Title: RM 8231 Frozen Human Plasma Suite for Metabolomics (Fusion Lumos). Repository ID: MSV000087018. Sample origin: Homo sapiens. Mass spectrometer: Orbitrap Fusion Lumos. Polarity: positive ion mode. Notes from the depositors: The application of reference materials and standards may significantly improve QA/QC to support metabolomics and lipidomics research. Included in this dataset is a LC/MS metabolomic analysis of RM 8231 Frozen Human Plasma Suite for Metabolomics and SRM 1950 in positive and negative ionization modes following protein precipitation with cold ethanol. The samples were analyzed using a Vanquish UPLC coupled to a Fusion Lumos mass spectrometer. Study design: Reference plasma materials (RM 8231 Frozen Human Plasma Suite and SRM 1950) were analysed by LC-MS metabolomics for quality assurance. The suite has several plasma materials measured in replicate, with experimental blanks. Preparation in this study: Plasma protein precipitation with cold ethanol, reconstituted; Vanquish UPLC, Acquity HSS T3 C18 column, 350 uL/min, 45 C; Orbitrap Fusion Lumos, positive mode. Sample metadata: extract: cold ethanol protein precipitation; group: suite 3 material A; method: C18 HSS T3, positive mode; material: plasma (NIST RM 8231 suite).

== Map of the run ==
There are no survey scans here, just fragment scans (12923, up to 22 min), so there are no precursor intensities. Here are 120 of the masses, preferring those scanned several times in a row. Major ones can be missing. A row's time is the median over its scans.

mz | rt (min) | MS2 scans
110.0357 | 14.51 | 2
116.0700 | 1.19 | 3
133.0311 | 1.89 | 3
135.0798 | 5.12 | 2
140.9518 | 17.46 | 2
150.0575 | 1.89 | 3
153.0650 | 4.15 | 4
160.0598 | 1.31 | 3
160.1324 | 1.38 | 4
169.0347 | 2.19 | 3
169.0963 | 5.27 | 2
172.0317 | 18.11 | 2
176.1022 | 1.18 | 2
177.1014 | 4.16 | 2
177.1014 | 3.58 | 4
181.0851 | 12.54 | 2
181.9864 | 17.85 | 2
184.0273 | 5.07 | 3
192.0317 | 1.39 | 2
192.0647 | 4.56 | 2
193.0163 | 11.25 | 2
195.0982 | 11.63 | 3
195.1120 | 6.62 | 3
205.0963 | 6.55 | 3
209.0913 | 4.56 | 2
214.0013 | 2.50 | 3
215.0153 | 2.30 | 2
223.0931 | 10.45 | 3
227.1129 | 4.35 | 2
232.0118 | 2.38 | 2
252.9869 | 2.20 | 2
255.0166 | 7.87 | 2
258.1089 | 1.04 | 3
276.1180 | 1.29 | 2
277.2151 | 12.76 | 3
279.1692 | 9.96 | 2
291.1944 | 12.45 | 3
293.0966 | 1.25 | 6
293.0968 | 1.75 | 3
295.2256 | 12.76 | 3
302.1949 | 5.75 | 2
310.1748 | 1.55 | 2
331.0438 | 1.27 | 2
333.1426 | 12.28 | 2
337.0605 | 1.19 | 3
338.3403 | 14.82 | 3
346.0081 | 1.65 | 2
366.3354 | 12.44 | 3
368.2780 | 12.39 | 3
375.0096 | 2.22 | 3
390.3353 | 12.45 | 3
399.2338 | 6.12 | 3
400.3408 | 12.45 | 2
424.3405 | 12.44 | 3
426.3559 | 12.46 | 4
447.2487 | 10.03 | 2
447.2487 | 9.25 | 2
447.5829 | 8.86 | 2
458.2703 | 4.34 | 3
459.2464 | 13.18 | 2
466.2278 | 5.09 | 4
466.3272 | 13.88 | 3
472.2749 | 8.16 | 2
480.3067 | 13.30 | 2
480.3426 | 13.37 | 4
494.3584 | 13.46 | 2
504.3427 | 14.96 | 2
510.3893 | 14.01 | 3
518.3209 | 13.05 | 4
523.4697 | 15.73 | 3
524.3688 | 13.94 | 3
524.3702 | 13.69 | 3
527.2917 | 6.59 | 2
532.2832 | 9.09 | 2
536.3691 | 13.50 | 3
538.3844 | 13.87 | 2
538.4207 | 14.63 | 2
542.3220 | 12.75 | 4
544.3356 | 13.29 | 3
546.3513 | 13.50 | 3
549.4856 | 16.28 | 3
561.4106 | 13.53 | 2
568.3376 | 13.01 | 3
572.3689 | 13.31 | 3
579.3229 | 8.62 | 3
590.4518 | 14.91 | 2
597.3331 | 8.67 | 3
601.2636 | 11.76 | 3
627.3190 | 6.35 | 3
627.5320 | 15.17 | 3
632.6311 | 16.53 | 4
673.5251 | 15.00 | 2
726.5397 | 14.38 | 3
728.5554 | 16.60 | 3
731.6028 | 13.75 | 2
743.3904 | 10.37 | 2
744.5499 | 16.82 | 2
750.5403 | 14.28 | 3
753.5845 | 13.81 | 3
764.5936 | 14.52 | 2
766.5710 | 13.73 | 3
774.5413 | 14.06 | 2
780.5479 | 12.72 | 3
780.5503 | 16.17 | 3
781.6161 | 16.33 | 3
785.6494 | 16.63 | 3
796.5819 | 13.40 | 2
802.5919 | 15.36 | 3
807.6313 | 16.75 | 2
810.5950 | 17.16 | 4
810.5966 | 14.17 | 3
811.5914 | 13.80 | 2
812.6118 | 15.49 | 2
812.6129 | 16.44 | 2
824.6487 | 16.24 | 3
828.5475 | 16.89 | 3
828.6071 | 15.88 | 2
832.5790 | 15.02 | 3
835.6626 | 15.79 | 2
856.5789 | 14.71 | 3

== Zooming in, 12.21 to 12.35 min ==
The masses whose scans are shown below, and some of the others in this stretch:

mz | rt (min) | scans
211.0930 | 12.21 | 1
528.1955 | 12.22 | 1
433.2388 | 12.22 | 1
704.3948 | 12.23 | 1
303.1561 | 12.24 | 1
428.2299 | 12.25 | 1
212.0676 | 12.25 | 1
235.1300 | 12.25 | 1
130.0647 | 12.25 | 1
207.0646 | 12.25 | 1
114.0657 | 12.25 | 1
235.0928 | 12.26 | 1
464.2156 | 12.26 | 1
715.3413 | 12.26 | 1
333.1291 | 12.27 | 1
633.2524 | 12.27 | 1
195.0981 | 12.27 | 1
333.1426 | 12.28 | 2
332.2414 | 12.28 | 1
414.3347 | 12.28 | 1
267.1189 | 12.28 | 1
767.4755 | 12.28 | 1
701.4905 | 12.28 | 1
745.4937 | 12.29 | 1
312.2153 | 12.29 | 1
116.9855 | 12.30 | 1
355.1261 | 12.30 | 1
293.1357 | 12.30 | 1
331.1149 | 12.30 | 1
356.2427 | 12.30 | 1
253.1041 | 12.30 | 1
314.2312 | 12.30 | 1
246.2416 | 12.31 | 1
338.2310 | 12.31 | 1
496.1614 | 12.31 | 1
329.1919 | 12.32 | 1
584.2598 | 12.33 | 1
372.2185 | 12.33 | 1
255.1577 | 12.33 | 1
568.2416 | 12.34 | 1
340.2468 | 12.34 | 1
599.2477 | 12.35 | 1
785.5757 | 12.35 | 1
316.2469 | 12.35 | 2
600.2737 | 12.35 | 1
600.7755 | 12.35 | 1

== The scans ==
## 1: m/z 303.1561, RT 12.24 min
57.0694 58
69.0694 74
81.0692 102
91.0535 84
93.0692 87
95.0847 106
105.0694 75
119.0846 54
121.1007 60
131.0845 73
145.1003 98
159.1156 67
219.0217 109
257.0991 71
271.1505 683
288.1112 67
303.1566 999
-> Fragments with one fitting formula: 159.1156 C12H15+, 145.1003 C11H13+, 131.0845 C10H11+, 121.1007 C9H13+, 119.0846 C9H11+, 105.0694 C8H9+, 95.0847 C7H11+, 93.0692 C7H9+, 91.0535 C7H7+, 81.0692 C6H9+, 69.0694 C5H9+, 57.0694 C4H9+. Formula: undetermined. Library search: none.

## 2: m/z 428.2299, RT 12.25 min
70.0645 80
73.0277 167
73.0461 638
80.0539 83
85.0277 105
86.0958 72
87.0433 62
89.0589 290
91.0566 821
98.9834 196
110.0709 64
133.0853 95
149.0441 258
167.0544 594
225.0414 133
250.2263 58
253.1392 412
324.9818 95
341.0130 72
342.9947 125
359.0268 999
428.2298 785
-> Reads as siloxane background ion. Confidence 0.95.

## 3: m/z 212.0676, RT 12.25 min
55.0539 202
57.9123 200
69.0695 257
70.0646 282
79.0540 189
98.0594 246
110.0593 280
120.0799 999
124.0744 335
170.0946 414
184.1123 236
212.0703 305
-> Tentatively Indole-3-propionic acid, O=C(O)CCc1c[nH]c2ccccc12 (C11H11NO2, [M+Na]+). This ion alone may not settle the call. Confidence 0.68.
Peaks:
124.0744: C7H10NO+ (C4HNaO lost)
120.0799: C8H10N+ (C3HNaO2 lost)
110.0593: C6H8NO+
98.0594: C5H8NO+
79.0540: C6H7+
70.0646: C4H8N+
69.0695: C5H9+
55.0539: C4H7+

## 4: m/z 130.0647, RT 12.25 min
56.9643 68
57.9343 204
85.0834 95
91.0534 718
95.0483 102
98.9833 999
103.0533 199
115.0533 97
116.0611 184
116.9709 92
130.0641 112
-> Composition C9H8N+; not identified further. A better scan would help confirm this. Much of the strong signal is not assigned to this ion.

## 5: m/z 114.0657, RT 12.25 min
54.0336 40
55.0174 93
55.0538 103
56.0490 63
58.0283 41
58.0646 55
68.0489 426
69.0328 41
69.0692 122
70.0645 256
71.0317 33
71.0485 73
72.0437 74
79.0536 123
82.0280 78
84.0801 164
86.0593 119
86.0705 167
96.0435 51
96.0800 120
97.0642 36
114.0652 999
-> Ion C4H8N3O+, likely [M+H]+ of C4H7N3O; structure open.

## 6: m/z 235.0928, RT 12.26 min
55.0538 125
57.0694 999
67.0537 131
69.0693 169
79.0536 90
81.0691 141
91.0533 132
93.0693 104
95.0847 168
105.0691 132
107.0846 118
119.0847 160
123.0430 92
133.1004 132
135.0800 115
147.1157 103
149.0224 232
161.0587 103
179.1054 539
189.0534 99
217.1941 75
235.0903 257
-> Best ion formula, uncertain: C11H16NaO4+. Confidence 0.54.
Peaks:
235.0903: C11H16NaO4+ precursor
161.0587: C10H9O2+
135.0800: C9H11O+
133.1004: C10H13+
123.0430: C7H7O2+
119.0847: C9H11+
107.0846: C8H11+
105.0691: C8H9+
95.0847: C7H11+
93.0693: C7H9+
91.0533: C7H7+
81.0691: C6H9+
79.0536: C6H7+
69.0693: C5H9+
67.0537: C5H7+
57.0694: C4H9+
55.0538: C4H7+

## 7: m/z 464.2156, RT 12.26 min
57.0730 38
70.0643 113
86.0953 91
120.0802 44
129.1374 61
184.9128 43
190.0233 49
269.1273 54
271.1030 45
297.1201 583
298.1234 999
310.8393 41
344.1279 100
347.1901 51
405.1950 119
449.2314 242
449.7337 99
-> Composition C26H30N3O5+; not identified further. A better scan would help confirm this.

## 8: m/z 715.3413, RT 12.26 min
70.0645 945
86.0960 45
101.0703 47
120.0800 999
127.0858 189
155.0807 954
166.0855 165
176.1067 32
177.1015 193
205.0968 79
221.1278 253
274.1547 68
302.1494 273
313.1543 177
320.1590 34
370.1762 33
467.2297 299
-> Fragments with one fitting formula: 166.0855 C9H12NO2+, 155.0807 C7H11N2O2+, 127.0858 C6H11N2O+, 120.0800 C8H10N+, 70.0645 C4H8N+. Often a marker: 120.0800 (phenylalanine immonium), 70.0645 (proline immonium); isomers are possible. Formula: undetermined. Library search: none.

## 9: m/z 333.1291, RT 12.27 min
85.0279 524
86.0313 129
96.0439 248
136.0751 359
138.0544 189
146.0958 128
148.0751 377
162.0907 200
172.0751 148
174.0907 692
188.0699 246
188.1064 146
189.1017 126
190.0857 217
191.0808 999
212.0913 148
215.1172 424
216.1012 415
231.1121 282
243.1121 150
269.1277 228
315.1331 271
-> Likely calcium adduct ion: CaC10H26N2O6Na+. Confidence 0.55.

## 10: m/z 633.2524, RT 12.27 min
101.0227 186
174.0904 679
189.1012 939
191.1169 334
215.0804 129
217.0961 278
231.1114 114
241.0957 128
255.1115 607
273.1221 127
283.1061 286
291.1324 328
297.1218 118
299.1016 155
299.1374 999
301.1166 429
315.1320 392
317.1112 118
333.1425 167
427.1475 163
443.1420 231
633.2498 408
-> Best ion formula, uncertain: C33H37N4O9+. This spectrum alone may not be enough to confirm it. Confidence 0.70.
Peaks:
633.2498: C33H37N4O9+ precursor
443.1420: C22H23N2O8+
427.1475: C22H23N2O7+
333.1425: C17H21N2O5+
317.1112: C16H17N2O5+
315.1320: C17H19N2O4+
301.1166: C16H17N2O4+
299.1374: C17H19N2O3+
297.1218: C17H17N2O3+
291.1324: C15H19N2O4+
283.1061: C16H15N2O3+
273.1221: C15H17N2O3+
255.1115: C15H15N2O2+
241.0957: C14H13N2O2+
231.1114: C13H15N2O2+
217.0961: C12H13N2O2+
215.0804: C12H11N2O2+
191.1169: C11H15N2O+
189.1012: C11H13N2O+
174.0904: C11H12NO+
101.0227: C4H5O3+

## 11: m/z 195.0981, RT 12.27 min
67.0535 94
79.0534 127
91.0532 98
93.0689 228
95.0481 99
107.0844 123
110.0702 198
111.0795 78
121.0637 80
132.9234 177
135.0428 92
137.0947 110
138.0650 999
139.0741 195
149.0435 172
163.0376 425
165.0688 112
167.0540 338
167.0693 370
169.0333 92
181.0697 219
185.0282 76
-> Best ion formula, uncertain: C9H16NaO3+. Possibly formed in the source. Confidence 0.74.
Peaks:
139.0741: C8H11O2+
137.0947: C9H13O+
121.0637: C8H9O+
111.0795: C7H11O+ (C2H5NaO2 lost)
107.0844: C8H11+
95.0481: C6H7O+
93.0689: C7H9+
91.0532: C7H7+
79.0534: C6H7+
67.0535: C5H7+

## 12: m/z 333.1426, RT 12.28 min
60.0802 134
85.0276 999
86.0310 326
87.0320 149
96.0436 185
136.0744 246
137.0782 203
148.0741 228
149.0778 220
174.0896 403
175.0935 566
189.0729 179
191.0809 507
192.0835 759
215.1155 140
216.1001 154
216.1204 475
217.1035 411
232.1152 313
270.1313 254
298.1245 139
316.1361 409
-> Composition C17H21N2O5+; not identified further. A better scan would help confirm this. Much of the strong signal is not assigned to this ion.

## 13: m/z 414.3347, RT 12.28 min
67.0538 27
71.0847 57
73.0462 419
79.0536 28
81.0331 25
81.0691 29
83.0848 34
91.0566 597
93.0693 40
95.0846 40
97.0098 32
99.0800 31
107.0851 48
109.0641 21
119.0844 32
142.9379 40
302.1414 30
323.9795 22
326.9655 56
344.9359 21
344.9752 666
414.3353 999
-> Fragments with one fitting formula: 107.0851 C8H11+, 95.0846 C7H11+, 93.0693 C7H9+, 83.0848 C6H11+, 71.0847 C5H11+. Formula: undetermined. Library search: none.

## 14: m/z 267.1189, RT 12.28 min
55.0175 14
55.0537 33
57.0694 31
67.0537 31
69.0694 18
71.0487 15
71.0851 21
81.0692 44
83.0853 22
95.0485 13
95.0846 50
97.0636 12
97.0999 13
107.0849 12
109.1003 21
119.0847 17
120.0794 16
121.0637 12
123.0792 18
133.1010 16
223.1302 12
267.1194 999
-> Fragments with one fitting formula: 123.0792 C8H11O+, 120.0794 C8H10N+, 109.1003 C8H13+, 107.0849 C8H11+, 97.0999 C7H13+, 95.0846 C7H11+, 95.0485 C6H7O+, 83.0853 C6H11+, 81.0692 C6H9+, 71.0851 C5H11+, 71.0487 C4H7O+, 69.0694 C5H9+, 67.0537 C5H7+, 57.0694 C4H9+, 55.0537 C4H7+, 55.0175 C3H3O+. Often a marker: 120.0794 (phenylalanine immonium); isomers are possible. Candidate ion formulas, none certain: C18H19S+, score 0.36. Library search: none.

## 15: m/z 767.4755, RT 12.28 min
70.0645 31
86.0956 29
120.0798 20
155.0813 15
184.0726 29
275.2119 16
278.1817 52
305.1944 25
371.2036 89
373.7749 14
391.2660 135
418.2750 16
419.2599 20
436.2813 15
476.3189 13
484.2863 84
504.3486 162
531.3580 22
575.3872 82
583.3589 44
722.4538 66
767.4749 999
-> Losses from the precursor: CH3NO to 722.4538. Fragments with one fitting formula: 120.0798 C8H10N+, 86.0956 C5H12N+, 70.0645 C4H8N+. Often a marker: 70.0645 (proline immonium); isomers are possible. Formula: undetermined. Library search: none.

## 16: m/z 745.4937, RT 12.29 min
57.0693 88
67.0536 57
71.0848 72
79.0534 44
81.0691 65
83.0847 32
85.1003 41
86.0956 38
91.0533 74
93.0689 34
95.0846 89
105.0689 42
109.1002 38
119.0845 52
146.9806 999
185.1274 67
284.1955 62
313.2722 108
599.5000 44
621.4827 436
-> Fragments with one fitting formula: 119.0845 C9H11+, 95.0846 C7H11+, 91.0533 C7H7+, 81.0691 C6H9+, 71.0848 C5H11+, 67.0536 C5H7+, 57.0693 C4H9+. Formula: undetermined. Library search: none.

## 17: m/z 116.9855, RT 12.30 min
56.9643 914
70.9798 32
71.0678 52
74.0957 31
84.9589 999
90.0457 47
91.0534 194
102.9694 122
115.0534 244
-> Reads as inorganic or metal-containing ion. Confidence 0.80.

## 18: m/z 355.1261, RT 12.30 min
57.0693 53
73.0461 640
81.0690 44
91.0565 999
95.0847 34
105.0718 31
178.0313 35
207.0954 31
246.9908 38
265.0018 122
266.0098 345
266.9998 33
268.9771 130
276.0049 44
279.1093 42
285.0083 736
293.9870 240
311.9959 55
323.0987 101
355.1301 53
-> Best ion formula, uncertain: C17H20N2NaO5+. This ion alone may not settle the call. Much of the strong signal is not assigned to this ion.

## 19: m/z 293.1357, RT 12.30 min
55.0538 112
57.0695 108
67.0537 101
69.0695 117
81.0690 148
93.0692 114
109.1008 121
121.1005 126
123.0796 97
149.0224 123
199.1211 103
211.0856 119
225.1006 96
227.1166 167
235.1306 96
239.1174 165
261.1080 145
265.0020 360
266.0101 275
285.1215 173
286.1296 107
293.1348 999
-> Losses from the precursor: CH4O to 261.1080. Fragments with one fitting formula: 123.0796 C8H11O+, 121.1005 C9H13+, 109.1008 C8H13+, 93.0692 C7H9+, 81.0690 C6H9+, 69.0695 C5H9+, 67.0537 C5H7+, 57.0695 C4H9+, 55.0538 C4H7+. Formula: undetermined. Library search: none.

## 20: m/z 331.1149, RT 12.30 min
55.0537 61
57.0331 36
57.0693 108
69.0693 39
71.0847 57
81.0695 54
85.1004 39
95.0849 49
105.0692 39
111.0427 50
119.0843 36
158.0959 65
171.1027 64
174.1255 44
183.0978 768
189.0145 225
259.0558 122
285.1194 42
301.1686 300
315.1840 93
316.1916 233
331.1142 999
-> Fragments with one fitting formula: 105.0692 C8H9+, 95.0849 C7H11+, 85.1004 C6H13+, 81.0695 C6H9+, 71.0847 C5H11+, 69.0693 C5H9+, 57.0693 C4H9+, 55.0537 C4H7+. Formula: undetermined. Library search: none.

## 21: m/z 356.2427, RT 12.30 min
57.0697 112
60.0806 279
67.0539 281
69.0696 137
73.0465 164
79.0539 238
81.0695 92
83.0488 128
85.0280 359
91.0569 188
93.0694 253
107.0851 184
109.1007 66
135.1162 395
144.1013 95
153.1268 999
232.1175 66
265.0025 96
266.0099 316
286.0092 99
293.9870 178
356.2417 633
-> Ion C19H34NO5+, likely [M+H]+ of C19H33NO5; structure open. Confidence 0.79. Class: Fatty Acyls.
Peaks:
356.2417: C19H34NO5+ precursor
153.1268: C10H17O+
144.1013: C7H14NO2+
135.1162: C10H15+
109.1007: C8H13+
107.0851: C8H11+
93.0694: C7H9+
85.0280: C4H5O2+
83.0488: C5H7O+
81.0695: C6H9+
79.0539: C6H7+
69.0696: C5H9+
67.0539: C5H7+
60.0806: C3H10N+
57.0697: C4H9+

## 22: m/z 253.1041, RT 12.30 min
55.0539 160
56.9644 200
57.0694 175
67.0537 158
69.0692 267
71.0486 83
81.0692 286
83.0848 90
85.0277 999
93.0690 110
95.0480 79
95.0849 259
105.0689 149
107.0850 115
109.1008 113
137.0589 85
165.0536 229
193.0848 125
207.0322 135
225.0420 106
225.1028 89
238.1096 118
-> Best ion formula, uncertain: C11H18NaO5+. This ion alone may not settle the call. Confidence 0.70.
Peaks:
193.0848: C11H13O3+
165.0536: C9H9O3+
137.0589: C8H9O2+
109.1008: C8H13+
107.0850: C8H11+
105.0689: C8H9+
95.0849: C7H11+
95.0480: C6H7O+
93.0690: C7H9+
85.0277: C4H5O2+
83.0848: C6H11+
81.0692: C6H9+
71.0486: C4H7O+
69.0692: C5H9+
67.0537: C5H7+
57.0694: C4H9+
55.0539: C4H7+

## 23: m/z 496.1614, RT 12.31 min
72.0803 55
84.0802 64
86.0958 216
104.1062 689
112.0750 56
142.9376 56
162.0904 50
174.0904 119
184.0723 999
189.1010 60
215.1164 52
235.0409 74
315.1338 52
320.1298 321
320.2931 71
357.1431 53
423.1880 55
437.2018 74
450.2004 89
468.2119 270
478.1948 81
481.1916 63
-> Losses from the precursor: C6H8O6 to 320.1298. Fragments with one fitting formula: 112.0750 C6H10NO+, 104.1062 C5H14NO+, 86.0958 C5H12N+, 84.0802 C5H10N+, 72.0803 C4H10N+. Often a marker: 104.1062 (choline); isomers are possible. Formula: undetermined. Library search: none.

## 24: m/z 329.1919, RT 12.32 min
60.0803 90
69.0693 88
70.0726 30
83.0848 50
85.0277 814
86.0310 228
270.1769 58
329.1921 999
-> Fragments with one fitting formula: 85.0277 C4H5O2+, 83.0848 C6H11+, 69.0693 C5H9+, 60.0803 C3H10N+. Often a marker: 85.0277 (the acylcarnitine marker); isomers are possible. Formula: undetermined. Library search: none.

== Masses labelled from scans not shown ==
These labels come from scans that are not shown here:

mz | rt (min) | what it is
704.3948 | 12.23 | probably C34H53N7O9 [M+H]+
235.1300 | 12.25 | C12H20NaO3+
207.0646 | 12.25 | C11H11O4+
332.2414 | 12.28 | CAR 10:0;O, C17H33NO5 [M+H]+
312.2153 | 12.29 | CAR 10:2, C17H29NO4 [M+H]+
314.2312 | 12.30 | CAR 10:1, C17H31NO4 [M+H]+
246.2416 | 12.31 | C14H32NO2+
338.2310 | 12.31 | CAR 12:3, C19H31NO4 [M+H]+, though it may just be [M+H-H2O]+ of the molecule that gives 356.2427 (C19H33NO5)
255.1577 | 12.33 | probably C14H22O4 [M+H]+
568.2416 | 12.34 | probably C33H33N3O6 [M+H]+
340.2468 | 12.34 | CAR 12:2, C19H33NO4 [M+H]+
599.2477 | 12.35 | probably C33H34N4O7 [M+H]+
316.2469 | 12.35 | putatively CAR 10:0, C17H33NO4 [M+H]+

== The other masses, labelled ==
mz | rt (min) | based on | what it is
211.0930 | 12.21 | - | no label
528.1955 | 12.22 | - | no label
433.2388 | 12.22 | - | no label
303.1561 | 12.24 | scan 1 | no label
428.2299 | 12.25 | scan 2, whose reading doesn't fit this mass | no label
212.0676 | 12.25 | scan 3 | tentatively Indole-3-propionic acid, C11H11NO2 [M+Na]+
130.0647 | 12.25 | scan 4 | probably C9H8N+ (the spectrum may be mixed)
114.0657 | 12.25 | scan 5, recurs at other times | probably C4H7N3O [M+H]+ (perhaps background, or a peak's tail)
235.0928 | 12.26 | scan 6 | tentatively C11H16NaO4+
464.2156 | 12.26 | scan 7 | probably C26H30N3O5+
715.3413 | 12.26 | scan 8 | no label
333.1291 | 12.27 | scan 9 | probably a calcium adduct ion
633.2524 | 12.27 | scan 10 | tentatively C33H37N4O9+
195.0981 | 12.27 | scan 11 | tentatively C9H16NaO3+
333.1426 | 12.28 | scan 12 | probably C17H21N2O5+ (the spectrum may be mixed)
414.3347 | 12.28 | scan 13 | no label
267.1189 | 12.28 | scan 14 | no label
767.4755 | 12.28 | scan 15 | no label
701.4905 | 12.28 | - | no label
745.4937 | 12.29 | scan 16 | no label
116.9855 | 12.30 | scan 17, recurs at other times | probably an inorganic or metal-containing ion (perhaps background, or a peak's tail)
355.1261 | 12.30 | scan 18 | tentatively C17H20N2NaO5+ (the spectrum may be mixed)
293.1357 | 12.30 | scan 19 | no label
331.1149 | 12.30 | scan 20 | no label
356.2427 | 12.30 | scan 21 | probably C19H33NO5 [M+H]+
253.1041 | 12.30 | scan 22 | tentatively C11H18NaO5+
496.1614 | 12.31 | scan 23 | no label
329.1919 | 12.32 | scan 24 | no label
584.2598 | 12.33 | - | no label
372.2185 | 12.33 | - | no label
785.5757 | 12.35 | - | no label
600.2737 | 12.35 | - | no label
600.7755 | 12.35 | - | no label